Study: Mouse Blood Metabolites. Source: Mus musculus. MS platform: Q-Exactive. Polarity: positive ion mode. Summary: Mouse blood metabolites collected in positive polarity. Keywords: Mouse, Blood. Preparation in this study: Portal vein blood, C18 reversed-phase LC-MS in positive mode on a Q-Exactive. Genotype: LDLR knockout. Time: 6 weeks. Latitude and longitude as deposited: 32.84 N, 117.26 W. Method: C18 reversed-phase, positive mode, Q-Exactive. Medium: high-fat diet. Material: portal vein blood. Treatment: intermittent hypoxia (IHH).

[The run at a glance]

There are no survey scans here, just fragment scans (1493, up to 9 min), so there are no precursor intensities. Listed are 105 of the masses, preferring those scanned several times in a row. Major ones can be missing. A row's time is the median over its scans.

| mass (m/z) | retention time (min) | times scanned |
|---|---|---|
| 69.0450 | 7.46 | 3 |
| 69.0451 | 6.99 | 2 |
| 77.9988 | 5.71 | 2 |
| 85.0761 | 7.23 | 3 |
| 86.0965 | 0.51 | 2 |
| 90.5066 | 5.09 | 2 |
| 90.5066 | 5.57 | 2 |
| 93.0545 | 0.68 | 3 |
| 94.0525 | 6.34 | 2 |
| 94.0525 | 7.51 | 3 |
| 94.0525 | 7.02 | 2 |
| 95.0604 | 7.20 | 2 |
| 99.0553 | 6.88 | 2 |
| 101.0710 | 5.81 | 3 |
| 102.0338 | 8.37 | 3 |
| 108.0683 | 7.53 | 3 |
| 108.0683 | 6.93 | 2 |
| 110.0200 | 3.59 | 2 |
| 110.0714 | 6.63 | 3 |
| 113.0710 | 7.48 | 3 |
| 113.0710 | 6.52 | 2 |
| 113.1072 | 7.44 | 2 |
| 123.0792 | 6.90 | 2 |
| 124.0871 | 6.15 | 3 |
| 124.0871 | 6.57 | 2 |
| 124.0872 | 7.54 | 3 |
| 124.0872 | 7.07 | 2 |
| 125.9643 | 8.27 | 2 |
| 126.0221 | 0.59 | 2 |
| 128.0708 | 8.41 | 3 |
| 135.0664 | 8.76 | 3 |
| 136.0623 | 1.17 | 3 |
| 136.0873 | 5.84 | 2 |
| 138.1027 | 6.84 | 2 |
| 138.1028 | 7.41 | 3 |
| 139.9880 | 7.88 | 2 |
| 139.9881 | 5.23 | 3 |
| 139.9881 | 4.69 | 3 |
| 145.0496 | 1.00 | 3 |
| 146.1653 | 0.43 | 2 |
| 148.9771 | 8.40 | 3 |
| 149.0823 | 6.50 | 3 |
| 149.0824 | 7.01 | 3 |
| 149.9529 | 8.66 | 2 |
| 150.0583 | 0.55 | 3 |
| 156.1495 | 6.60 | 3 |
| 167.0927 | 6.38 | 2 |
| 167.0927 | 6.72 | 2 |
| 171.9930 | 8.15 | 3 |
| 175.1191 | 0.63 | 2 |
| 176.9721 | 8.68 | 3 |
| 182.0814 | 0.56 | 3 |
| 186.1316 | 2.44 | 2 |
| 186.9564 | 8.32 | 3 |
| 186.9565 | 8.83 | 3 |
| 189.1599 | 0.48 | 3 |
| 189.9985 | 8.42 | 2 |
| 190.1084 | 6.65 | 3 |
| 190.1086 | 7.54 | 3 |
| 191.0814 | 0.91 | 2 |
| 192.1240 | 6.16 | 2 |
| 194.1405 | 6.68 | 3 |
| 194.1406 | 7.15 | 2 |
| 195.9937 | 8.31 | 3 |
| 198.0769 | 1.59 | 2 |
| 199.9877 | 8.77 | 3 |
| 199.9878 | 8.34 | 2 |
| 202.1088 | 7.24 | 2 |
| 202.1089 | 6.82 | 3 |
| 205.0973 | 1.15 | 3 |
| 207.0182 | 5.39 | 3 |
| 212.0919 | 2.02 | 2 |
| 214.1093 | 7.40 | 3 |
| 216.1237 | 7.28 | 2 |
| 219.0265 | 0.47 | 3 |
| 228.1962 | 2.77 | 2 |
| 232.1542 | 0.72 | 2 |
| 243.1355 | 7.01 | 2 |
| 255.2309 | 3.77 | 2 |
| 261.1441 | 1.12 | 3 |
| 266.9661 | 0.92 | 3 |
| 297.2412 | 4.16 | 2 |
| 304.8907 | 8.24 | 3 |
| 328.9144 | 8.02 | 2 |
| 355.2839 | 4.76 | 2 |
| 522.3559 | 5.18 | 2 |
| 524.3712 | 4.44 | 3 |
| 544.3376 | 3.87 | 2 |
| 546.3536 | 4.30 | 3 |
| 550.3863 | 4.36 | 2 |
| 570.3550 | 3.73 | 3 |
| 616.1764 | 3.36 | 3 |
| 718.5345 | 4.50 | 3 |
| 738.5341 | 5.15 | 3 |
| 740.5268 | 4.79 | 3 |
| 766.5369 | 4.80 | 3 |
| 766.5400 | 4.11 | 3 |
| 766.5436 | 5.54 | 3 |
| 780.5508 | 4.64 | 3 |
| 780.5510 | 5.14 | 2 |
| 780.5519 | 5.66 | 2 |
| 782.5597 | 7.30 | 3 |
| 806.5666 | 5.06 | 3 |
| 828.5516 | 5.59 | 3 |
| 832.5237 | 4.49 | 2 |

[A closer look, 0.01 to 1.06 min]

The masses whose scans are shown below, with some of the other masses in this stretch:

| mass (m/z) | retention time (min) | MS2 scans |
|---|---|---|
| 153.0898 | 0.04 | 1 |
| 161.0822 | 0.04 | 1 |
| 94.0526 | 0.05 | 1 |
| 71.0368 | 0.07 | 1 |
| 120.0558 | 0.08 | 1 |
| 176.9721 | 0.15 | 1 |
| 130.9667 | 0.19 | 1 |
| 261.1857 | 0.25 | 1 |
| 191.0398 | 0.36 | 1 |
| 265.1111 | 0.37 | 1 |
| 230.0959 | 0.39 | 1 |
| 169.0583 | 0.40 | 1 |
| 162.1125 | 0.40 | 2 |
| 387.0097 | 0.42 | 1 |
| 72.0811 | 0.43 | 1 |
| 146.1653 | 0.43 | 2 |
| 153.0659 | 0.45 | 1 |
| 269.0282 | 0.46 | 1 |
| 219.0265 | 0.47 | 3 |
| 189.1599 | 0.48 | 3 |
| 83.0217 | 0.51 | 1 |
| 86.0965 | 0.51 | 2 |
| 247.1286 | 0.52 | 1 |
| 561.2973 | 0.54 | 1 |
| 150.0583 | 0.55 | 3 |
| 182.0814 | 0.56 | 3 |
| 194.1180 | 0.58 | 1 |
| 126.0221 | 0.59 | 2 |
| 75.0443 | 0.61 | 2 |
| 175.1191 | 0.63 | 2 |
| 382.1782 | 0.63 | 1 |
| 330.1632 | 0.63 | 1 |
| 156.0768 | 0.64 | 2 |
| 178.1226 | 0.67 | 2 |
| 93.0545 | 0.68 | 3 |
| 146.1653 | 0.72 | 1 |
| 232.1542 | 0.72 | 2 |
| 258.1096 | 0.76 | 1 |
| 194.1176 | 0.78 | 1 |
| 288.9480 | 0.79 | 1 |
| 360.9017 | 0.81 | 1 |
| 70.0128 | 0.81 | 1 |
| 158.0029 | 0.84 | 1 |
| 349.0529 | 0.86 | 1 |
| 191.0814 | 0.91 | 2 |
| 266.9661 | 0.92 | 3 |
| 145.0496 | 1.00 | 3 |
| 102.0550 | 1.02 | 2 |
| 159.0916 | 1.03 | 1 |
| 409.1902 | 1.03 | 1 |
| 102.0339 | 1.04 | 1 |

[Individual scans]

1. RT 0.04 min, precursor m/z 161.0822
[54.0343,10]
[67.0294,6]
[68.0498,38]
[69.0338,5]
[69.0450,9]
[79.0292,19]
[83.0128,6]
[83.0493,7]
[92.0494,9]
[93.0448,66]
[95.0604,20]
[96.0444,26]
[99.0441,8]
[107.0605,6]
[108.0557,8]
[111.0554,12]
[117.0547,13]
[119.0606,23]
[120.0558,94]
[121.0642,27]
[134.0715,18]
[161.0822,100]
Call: Ion formula C8H9N4+; adduct and structure open. (p = 1.00).
Fragment ions:
  54.0343 = C3H4N+ (loss of C5H5N3)
  67.0294 = C3H3N2+ (loss of C5H6N2)
  68.0498 = C4H6N+ (loss of C4H3N3)
  69.0450 = C3H5N2+ (loss of C5H4N2)
  79.0292 = C4H3N2+ (loss of C4H6N2)
  92.0494 = C6H6N+ (loss of C2H3N3)
  93.0448 = C5H5N2+ (loss of C3H4N2)
  95.0604 = C5H7N2+ (loss of C3H2N2)
  107.0605 = C6H7N2+ (loss of C2H2N2)
  108.0557 = C5H6N3+ (loss of C3H3N)
  119.0606 = C7H7N2+ (loss of CH2N2)
  120.0558 = C6H6N3+ (loss of C2H3N)
  134.0715 = C7H8N3+ (loss of HCN)
  161.0822 = C8H9N4+ (precursor)

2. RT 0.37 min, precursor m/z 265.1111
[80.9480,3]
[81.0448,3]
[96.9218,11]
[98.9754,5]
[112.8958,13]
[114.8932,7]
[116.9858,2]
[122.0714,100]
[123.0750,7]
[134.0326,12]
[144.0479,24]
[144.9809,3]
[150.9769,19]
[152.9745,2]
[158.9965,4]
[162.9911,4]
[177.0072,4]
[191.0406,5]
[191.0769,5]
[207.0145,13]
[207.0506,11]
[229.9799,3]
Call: Ion formula C12H17N4OS+; adduct and structure open. (p = 0.91). Likely class: Diazines.
Fragment ions:
  122.0714 = C6H8N3+ (loss of C6H9NOS)
  144.0479 = C6H10NOS+ (loss of C6H7N3)

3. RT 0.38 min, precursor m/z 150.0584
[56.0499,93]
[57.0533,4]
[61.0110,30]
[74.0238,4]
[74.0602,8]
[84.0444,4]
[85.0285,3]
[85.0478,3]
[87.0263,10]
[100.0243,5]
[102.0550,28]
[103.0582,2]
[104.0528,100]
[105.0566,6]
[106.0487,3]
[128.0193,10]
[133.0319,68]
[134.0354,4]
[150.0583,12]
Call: Level 2: Methionine | C5H11NO2S | [M+H]+ | CSCCC(N)C(=O)O.
Fragment ions:
  56.0499 = C3H6N+ (loss of C2H6O2S)
  61.0110 = C2H5S+ (loss of C3H7NO2)
  74.0238 = C2H4NO2+ (loss of C3H8S)
  74.0602 = C3H8NO+ (loss of C2H4OS)
  84.0444 = C4H6NO+
  85.0285 = C4H5O2+
  87.0263 = C4H7S+ (loss of CH5NO2)
  102.0550 = C4H8NO2+ (loss of CH4S)
  104.0528 = C4H10NS+ (loss of CH2O2)
  133.0319 = C5H9O2S+ (loss of NH3)
  150.0583 = C5H12NO2S+ (precursor)

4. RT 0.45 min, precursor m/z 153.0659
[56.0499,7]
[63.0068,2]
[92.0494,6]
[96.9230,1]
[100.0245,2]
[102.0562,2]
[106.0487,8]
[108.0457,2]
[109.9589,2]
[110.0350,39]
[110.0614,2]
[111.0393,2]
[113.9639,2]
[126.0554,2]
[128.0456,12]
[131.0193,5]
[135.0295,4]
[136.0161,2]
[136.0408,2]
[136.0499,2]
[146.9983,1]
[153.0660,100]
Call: C7H9N2O2+; most likely C7H8N2O2 as [M+H]+. No structure assigned. (p = 0.95).
Fragment ions:
  56.0499 = C3H6N+ (loss of C4H3NO2)
  92.0494 = C6H6N+ (loss of CH3NO2)
  108.0457 = C6H6NO+ (loss of CH3NO)
  110.0614 = C6H8NO+ (loss of HNCO)
  126.0554 = C6H8NO2+ (loss of HCN)
  153.0660 = C7H9N2O2+ (precursor)
Chance of each structure for C7H8N2O2 [M+H]+:
  N1-Methyl-2-pyridone-5-carboxamide, Cn1cc(C(N)=O)ccc1=O (0.31)
  3-Amino-4-hydroxybenzamide, NC(=O)c1ccc(O)c(N)c1 (0.08)
  3,4-Diaminobenzoic acid, Nc1ccc(C(=O)O)cc1N (0.04)
  not listed (0.57)

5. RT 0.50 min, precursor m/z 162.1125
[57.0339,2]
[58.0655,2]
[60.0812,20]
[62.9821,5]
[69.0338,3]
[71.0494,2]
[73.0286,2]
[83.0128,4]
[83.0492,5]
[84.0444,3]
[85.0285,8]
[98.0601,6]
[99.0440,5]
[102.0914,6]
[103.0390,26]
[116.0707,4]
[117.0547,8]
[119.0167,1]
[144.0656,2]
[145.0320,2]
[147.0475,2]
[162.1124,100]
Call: Ion formula C7H16NO3+; adduct and structure open. (p = 1.00).
Fragment ions:
  57.0339 = C3H5O+ (loss of C4H11NO2)
  58.0655 = C3H8N+ (loss of C4H8O3)
  60.0812 = C3H10N+ (loss of C4H6O3)
  69.0338 = C4H5O+
  71.0494 = C4H7O+ (loss of C3H9NO2)
  73.0286 = C3H5O2+ (loss of C4H11NO)
  83.0128 = C4H3O2+
  83.0492 = C5H7O+
  84.0444 = C4H6NO+
  85.0285 = C4H5O2+
  98.0601 = C5H8NO+
  99.0440 = C5H7O2+
  102.0914 = C5H12NO+ (loss of C2H4O2)
  103.0390 = C4H7O3+ (loss of C3H9N)
  116.0707 = C5H10NO2+ (loss of C2H6O)
  117.0547 = C5H9O3+ (loss of C2H7N)
  162.1124 = C7H16NO3+ (precursor)

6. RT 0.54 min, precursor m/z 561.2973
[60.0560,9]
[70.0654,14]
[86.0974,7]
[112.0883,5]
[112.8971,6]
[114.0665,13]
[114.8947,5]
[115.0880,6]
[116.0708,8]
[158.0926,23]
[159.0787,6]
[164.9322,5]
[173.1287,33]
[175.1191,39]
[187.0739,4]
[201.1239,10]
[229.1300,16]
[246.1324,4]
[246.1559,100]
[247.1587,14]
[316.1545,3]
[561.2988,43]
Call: Low-mass fragments fit 116.0708 C5H10NO2+, 86.0974 C5H12N+, 70.0654 C4H8N+. Formula: undetermined. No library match.

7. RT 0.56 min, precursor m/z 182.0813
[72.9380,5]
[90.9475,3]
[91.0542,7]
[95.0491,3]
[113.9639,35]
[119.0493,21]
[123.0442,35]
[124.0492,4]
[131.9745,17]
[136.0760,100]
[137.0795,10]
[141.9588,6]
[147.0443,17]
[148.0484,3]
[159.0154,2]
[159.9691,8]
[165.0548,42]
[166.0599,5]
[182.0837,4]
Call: Tyrosine, NC(Cc1ccc(O)cc1)C(=O)O; C9H11NO3, [M+H]+. No standard was run. (p = 0.93). Likely class: Carboxylic acids and derivatives.
Fragment ions:
  91.0542 = C7H7+ benzyl/tropylium
  119.0493 = C8H7O+ (loss of CH5NO2)
  123.0442 = C7H7O2+ (loss of C2H5NO)
  136.0760 = C8H10NO+ tyrosine immonium
  147.0443 = C9H7O2+ (loss of H2O + NH3)
  165.0548 = C9H9O3+ (loss of NH3)
Chance of each structure for C9H11NO3 [M+H]+:
  Tyrosine, NC(Cc1ccc(O)cc1)C(=O)O (0.93)
  not listed (0.07)

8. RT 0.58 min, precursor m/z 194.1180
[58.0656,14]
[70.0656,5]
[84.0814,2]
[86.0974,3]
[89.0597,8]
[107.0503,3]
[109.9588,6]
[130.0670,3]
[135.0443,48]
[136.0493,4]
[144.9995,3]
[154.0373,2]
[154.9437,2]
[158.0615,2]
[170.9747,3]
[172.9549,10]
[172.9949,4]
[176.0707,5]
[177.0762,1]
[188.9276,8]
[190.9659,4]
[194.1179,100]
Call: Ion formula C11H16NO2+; adduct and structure open. (p = 0.99).
Fragment ions:
  58.0656 = C3H8N+ (loss of C8H8O2)
  70.0656 = C4H8N+ (loss of C7H8O2)
  84.0814 = C5H10N+ (loss of C6H6O2)
  86.0974 = C5H12N+ (loss of C6H4O2)
  107.0503 = C7H7O+ (loss of C4H9NO)
  135.0443 = C8H7O2+ (loss of C3H9N)
  194.1179 = C11H16NO2+ (precursor)

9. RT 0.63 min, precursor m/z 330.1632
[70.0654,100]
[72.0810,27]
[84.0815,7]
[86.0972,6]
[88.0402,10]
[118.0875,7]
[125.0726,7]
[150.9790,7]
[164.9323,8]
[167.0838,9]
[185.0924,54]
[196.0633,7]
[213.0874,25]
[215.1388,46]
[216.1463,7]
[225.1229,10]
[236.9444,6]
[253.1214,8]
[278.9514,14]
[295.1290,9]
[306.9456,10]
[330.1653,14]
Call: [M+H]+ of C14H23N3O6; a weak lead is Asp-Pro-Val, CC(C)C(NC(=O)C1CCCN1C(=O)C(N)CC(=O)O)C(=O)O or something close to it. (p = 0.65).
Fragment ions:
  70.0654 = C4H8N+
  72.0810 = C4H10N+
  84.0815 = C5H10N+
  86.0972 = C5H12N+
  88.0402 = C3H6NO2+
  118.0875 = C5H12NO2+
  185.0924 = C8H13N2O3+ (loss of C6H11NO3)
  213.0874 = C9H13N2O4+ (loss of C5H11NO2)
  215.1388 = C10H19N2O3+ (loss of C4H5NO3)
  225.1229 = C11H17N2O3+ (loss of C3H7NO3)
  295.1290 = C14H19N2O5+ (loss of H2O + NH3)
  330.1653 = C14H24N3O6+ (precursor)

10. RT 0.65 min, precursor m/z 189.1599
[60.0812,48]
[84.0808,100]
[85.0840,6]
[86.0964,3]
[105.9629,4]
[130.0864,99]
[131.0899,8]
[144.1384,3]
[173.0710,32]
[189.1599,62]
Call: [M+H]+ of Nepsilon,nepsilon,nepsilon-trimethyllysine (C9H20N2O2); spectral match. C[N+](C)(C)CCCCC(N)C(=O)[O-].
Fragment ions:
  60.0812 = C3H10N+ protonated trimethylamine
  84.0808 = C5H10N+ (loss of C4H11NO2)
  86.0964 = C5H12N+ (loss of C4H9NO2)
  130.0864 = C6H12NO2+ (loss of C3H9N)
  144.1384 = C8H18NO+ (loss of CH3NO)
  189.1599 = C9H21N2O2+ (precursor)

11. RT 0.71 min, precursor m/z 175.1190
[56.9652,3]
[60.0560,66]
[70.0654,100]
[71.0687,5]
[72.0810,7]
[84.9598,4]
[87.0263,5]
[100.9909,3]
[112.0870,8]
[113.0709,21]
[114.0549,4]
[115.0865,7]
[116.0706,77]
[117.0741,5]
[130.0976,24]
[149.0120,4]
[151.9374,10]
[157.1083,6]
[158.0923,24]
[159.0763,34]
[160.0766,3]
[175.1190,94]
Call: Tentative: Arginine (C6H14N4O2, [M+H]+), N=C(N)NCCCC(N)C(=O)O, or a close isomer.
Fragment ions:
  70.0654 = C4H8N+ (loss of C2H7N3O2)
  72.0810 = C4H10N+ (loss of C2H5N3O2)
  112.0870 = C5H10N3+ (loss of CH5NO2)
  113.0709 = C5H9N2O+ (loss of CH6N2O)
  115.0865 = C5H11N2O+ (loss of CH4N2O)
  116.0706 = C5H10NO2+ (loss of CH5N3)
  130.0976 = C5H12N3O+ (loss of CH3NO)
  157.1083 = C6H13N4O+ (loss of H2O)
  158.0923 = C6H12N3O2+ (loss of NH3)
  175.1190 = C6H15N4O2+ (precursor)

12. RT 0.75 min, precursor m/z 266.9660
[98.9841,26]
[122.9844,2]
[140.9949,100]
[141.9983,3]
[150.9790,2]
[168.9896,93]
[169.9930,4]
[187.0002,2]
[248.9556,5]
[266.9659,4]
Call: [M+H]+ of C3H8O10P2, probably 2,3-Bisphosphoglyceric acid, O=C(O)C(COP(=O)(O)O)OP(=O)(O)O. (p = 0.77).
Fragment ions:
  98.9841 = H4O4P+ (loss of C3H5O6P)
  140.9949 = C2H6O5P+ (loss of CH3O5P)
  168.9896 = C3H6O6P+ (loss of H3PO4)
  248.9556 = C3H7O9P2+ (loss of H2O)
  266.9659 = C3H9O10P2+ (precursor)
Chance of each structure for C3H8O10P2 [M+H]+:
  2,3-Bisphosphoglyceric acid, O=C(O)C(COP(=O)(O)O)OP(=O)(O)O (0.77)
  1,3-Bisphosphoglyceric acid, O=C(OP(=O)(O)O)C(O)COP(=O)(O)O (0.09)
  (1,2-dihydroxy-3-oxo-3-phosphonooxypropyl)phosphonic acid, O=C(OP(=O)(O)O)C(O)C(O)P(=O)(O)O (0.03)
  not listed (0.11)

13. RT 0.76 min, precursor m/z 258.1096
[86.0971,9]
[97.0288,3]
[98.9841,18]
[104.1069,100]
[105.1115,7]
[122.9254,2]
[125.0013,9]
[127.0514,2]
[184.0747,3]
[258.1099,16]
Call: Level 2: Glycero-3-phosphocholine | C8H21NO6P | [M]+ | C[N+](C)(C)CCOP(=O)(O)OCC(O)CO.
Fragment ions:
  86.0971 = C5H12N+ (loss of C3H9O6P)
  98.9841 = H4O4P+ (loss of C8H17NO2)
  104.1069 = C5H14NO+ (loss of C3H7O5P)
  125.0013 = C2H6O4P+ (loss of C6H15NO2)
  184.0747 = C5H15NO4P+ (loss of C3H6O2)
  258.1099 = C8H21NO6P+ (precursor)

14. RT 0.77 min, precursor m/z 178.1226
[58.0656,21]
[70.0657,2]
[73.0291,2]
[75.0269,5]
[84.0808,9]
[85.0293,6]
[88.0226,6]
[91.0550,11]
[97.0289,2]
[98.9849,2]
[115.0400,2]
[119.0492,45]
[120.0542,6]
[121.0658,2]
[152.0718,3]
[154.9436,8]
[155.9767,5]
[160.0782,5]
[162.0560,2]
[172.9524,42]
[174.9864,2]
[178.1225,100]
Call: Ion formula C11H16NO+; adduct and structure open. (p = 0.99). Likely class: Benzene and substituted derivatives.
Fragment ions:
  58.0656 = C3H8N+ (loss of C8H8O)
  70.0657 = C4H8N+ (loss of C7H8O)
  84.0808 = C5H10N+ (loss of C6H6O)
  91.0550 = C7H7+ (loss of C4H9NO)
  119.0492 = C8H7O+ (loss of C3H9N)
  178.1225 = C11H16NO+ (precursor)
Chance of each structure for C11H16NO [M]+:
  (2-formylphenyl)methyl-trimethylazanium, C[N+](C)(C)Cc1ccccc1C=O (0.28)
  (3-formylphenyl)methyl-trimethylazanium, C[N+](C)(C)Cc1cccc(C=O)c1 (0.22)
  trimethyl(phenacyl)azanium, C[N+](C)(C)CC(=O)c1ccccc1 (0.10)
  not listed (0.40)

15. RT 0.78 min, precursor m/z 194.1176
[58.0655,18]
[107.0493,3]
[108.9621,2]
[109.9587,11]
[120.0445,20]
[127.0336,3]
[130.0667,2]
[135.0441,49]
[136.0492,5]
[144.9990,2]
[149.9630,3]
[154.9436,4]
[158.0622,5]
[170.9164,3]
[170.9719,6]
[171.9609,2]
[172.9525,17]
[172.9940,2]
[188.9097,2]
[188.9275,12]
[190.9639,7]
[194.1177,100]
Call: C11H16NO2+; most likely C11H15NO2 as [M+H]+. No structure assigned. (p = 0.93).
Fragment ions:
  58.0655 = C3H8N+ (loss of C8H8O2)
  107.0493 = C7H7O+ (loss of C4H9NO)
  120.0445 = C7H6NO+ (loss of C4H10O)
  135.0441 = C8H7O2+ (loss of C3H9N)
  194.1177 = C11H16NO2+ (precursor)

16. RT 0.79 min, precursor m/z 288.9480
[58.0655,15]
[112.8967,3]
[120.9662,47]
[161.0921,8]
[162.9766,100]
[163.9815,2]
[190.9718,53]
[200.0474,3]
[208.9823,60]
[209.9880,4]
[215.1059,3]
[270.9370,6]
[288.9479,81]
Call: [M+Na]+ of C3H8O10P2; a weak lead is 2,3-Bisphosphoglyceric acid, O=C(O)C(COP(=O)(O)O)OP(=O)(O)O or something close to it. (p = 0.62).
Fragment ions:
  162.9766 = C2H5NaO5P+ (loss of CH3O5P)
  190.9718 = C3H5NaO6P+ (loss of H3PO4)
  208.9823 = C3H7NaO7P+ (loss of HPO3)
  270.9370 = C3H6NaO9P2+ (loss of H2O)
  288.9479 = C3H8NaO10P2+ (precursor)
Chance of each structure for C3H8O10P2 [M+Na]+:
  2,3-Bisphosphoglyceric acid, O=C(O)C(COP(=O)(O)O)OP(=O)(O)O (0.29)
  1,3-Bisphosphoglyceric acid, O=C(OP(=O)(O)O)C(O)COP(=O)(O)O (0.24)
  O=C(O)C(O)COP(=O)(O)OP(=O)(O)O (0.04)
  phosphono 3-hydroxy-2-phosphonooxypropanoate, O=C(OP(=O)(O)O)C(CO)OP(=O)(O)O (0.04)
  not listed (0.39)

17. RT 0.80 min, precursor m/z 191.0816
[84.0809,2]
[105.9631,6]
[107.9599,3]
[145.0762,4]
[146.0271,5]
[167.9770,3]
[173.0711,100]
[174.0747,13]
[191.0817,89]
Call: C10H11N2O2+; most likely C10H10N2O2 as [M+H]+. No structure assigned. (p = 0.95).
Fragment ions:
  173.0711 = C10H9N2O+ (loss of H2O)
  191.0817 = C10H11N2O2+ (precursor)
Chance of each structure for C10H10N2O2 [M+H]+:
  Procodazole, O=C(O)CCc1nc2ccccc2[nH]1 (0.25)
  2-[(1S)-1-hydroxyethyl]-1H-quinazolin-4-one, CC(O)c1nc(O)c2ccccc2n1 (0.03)
  not listed (0.72)

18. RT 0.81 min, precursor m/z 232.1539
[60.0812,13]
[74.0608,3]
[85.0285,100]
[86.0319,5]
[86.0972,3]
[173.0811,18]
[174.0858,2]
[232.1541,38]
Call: Lipid CAR 4:0 (C11H21NO4, [M+H]+), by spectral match. Branching and the place of the chain on the backbone are not determined. Belongs to acylcarnitine.
Fragment ions:
  60.0812 = C3H10N+ (loss of C8H12O4)
  85.0285 = C4H5O2+ (loss of C7H17NO2)
  173.0811 = C8H13O4+ (loss of C3H9N)
  232.1541 = C11H22NO4+ (precursor)

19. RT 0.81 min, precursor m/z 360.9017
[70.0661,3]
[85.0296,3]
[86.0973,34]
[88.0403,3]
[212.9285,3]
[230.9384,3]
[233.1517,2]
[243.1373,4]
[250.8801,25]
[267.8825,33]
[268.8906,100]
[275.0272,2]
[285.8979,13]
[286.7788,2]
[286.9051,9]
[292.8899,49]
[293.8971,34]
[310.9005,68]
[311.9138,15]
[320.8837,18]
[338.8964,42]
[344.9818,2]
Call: Likely inorganic or metal-containing ion. (p = 0.80)

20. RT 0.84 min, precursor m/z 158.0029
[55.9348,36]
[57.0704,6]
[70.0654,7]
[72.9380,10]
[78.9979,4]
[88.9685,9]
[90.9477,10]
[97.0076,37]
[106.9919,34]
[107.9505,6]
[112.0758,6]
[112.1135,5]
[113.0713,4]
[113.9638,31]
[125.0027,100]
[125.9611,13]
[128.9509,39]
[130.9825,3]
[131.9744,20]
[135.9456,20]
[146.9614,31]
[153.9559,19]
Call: Formula: undetermined. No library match.

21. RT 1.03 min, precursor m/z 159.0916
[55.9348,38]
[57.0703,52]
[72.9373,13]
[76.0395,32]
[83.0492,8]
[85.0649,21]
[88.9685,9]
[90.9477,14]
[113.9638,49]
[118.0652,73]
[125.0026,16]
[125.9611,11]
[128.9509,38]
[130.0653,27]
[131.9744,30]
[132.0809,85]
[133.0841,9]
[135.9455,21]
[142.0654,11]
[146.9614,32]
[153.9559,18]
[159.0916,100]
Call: Ion formula C10H11N2+; adduct and structure open.

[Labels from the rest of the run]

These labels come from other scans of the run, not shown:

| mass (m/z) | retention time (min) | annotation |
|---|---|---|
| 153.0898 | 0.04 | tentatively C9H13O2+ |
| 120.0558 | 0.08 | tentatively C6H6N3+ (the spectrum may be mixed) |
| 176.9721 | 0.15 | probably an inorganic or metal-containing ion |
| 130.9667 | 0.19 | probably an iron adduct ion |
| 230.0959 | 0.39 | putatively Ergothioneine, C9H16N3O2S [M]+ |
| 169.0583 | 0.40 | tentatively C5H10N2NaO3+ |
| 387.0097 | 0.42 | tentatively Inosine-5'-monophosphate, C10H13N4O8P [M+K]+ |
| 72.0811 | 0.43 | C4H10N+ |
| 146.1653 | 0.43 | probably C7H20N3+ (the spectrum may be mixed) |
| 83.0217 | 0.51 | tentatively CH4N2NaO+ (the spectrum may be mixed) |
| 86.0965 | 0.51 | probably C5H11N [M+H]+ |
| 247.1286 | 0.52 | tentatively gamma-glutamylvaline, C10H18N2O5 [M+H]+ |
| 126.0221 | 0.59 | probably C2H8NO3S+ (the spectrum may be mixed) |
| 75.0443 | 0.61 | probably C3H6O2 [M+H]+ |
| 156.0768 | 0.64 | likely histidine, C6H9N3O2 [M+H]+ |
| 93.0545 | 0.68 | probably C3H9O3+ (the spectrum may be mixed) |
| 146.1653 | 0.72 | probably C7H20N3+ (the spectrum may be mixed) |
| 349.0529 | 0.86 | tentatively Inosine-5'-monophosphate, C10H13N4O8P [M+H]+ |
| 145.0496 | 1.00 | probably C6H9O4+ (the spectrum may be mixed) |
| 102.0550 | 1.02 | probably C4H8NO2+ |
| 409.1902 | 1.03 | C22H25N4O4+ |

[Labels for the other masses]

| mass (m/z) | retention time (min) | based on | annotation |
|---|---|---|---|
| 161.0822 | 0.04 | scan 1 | C8H9N4+ |
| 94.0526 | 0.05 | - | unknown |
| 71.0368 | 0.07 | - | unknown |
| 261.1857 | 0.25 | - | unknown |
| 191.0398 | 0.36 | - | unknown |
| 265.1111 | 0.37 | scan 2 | C12H17N4OS+ |
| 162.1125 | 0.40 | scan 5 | C7H16NO3+ |
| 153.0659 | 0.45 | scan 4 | probably C7H8N2O2 [M+H]+ |
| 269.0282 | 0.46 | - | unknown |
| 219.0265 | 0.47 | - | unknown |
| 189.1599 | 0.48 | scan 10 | putatively Nepsilon,nepsilon,nepsilon-trimethyllysine, C9H20N2O2 [M+H]+ |
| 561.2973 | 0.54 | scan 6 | unknown |
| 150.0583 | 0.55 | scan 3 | putatively Methionine, C5H11NO2S [M+H]+ |
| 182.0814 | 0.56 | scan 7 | Tyrosine, C9H11NO3 [M+H]+ |
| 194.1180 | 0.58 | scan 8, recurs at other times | C11H16NO2+ (perhaps background, or a peak's tail) |
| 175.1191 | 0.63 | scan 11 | tentatively Arginine or an isomer, C6H14N4O2 [M+H]+ |
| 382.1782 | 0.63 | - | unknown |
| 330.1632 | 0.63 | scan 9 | tentatively Asp-Pro-Val or an isomer, C14H23N3O6 [M+H]+ |
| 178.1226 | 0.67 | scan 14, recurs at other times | C11H16NO+ (perhaps background, or a peak's tail) |
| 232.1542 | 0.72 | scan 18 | putatively CAR 4:0, C11H21NO4 [M+H]+ |
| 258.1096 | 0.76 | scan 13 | putatively Glycero-3-phosphocholine, C8H21NO6P [M]+ |
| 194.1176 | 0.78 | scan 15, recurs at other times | probably C11H15NO2 [M+H]+ (perhaps background, or a peak's tail) |
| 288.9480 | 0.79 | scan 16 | tentatively 2,3-Bisphosphoglyceric acid or an isomer, C3H8O10P2 [M+Na]+ |
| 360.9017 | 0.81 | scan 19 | probably an inorganic or metal-containing ion |
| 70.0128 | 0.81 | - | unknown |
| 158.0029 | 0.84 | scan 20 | unknown |
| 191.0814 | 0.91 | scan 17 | probably C10H10N2O2 [M+H]+ |
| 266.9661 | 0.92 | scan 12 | likely 2,3-Bisphosphoglyceric acid, C3H8O10P2 [M+H]+ |
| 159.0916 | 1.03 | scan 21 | probably C10H11N2+ |
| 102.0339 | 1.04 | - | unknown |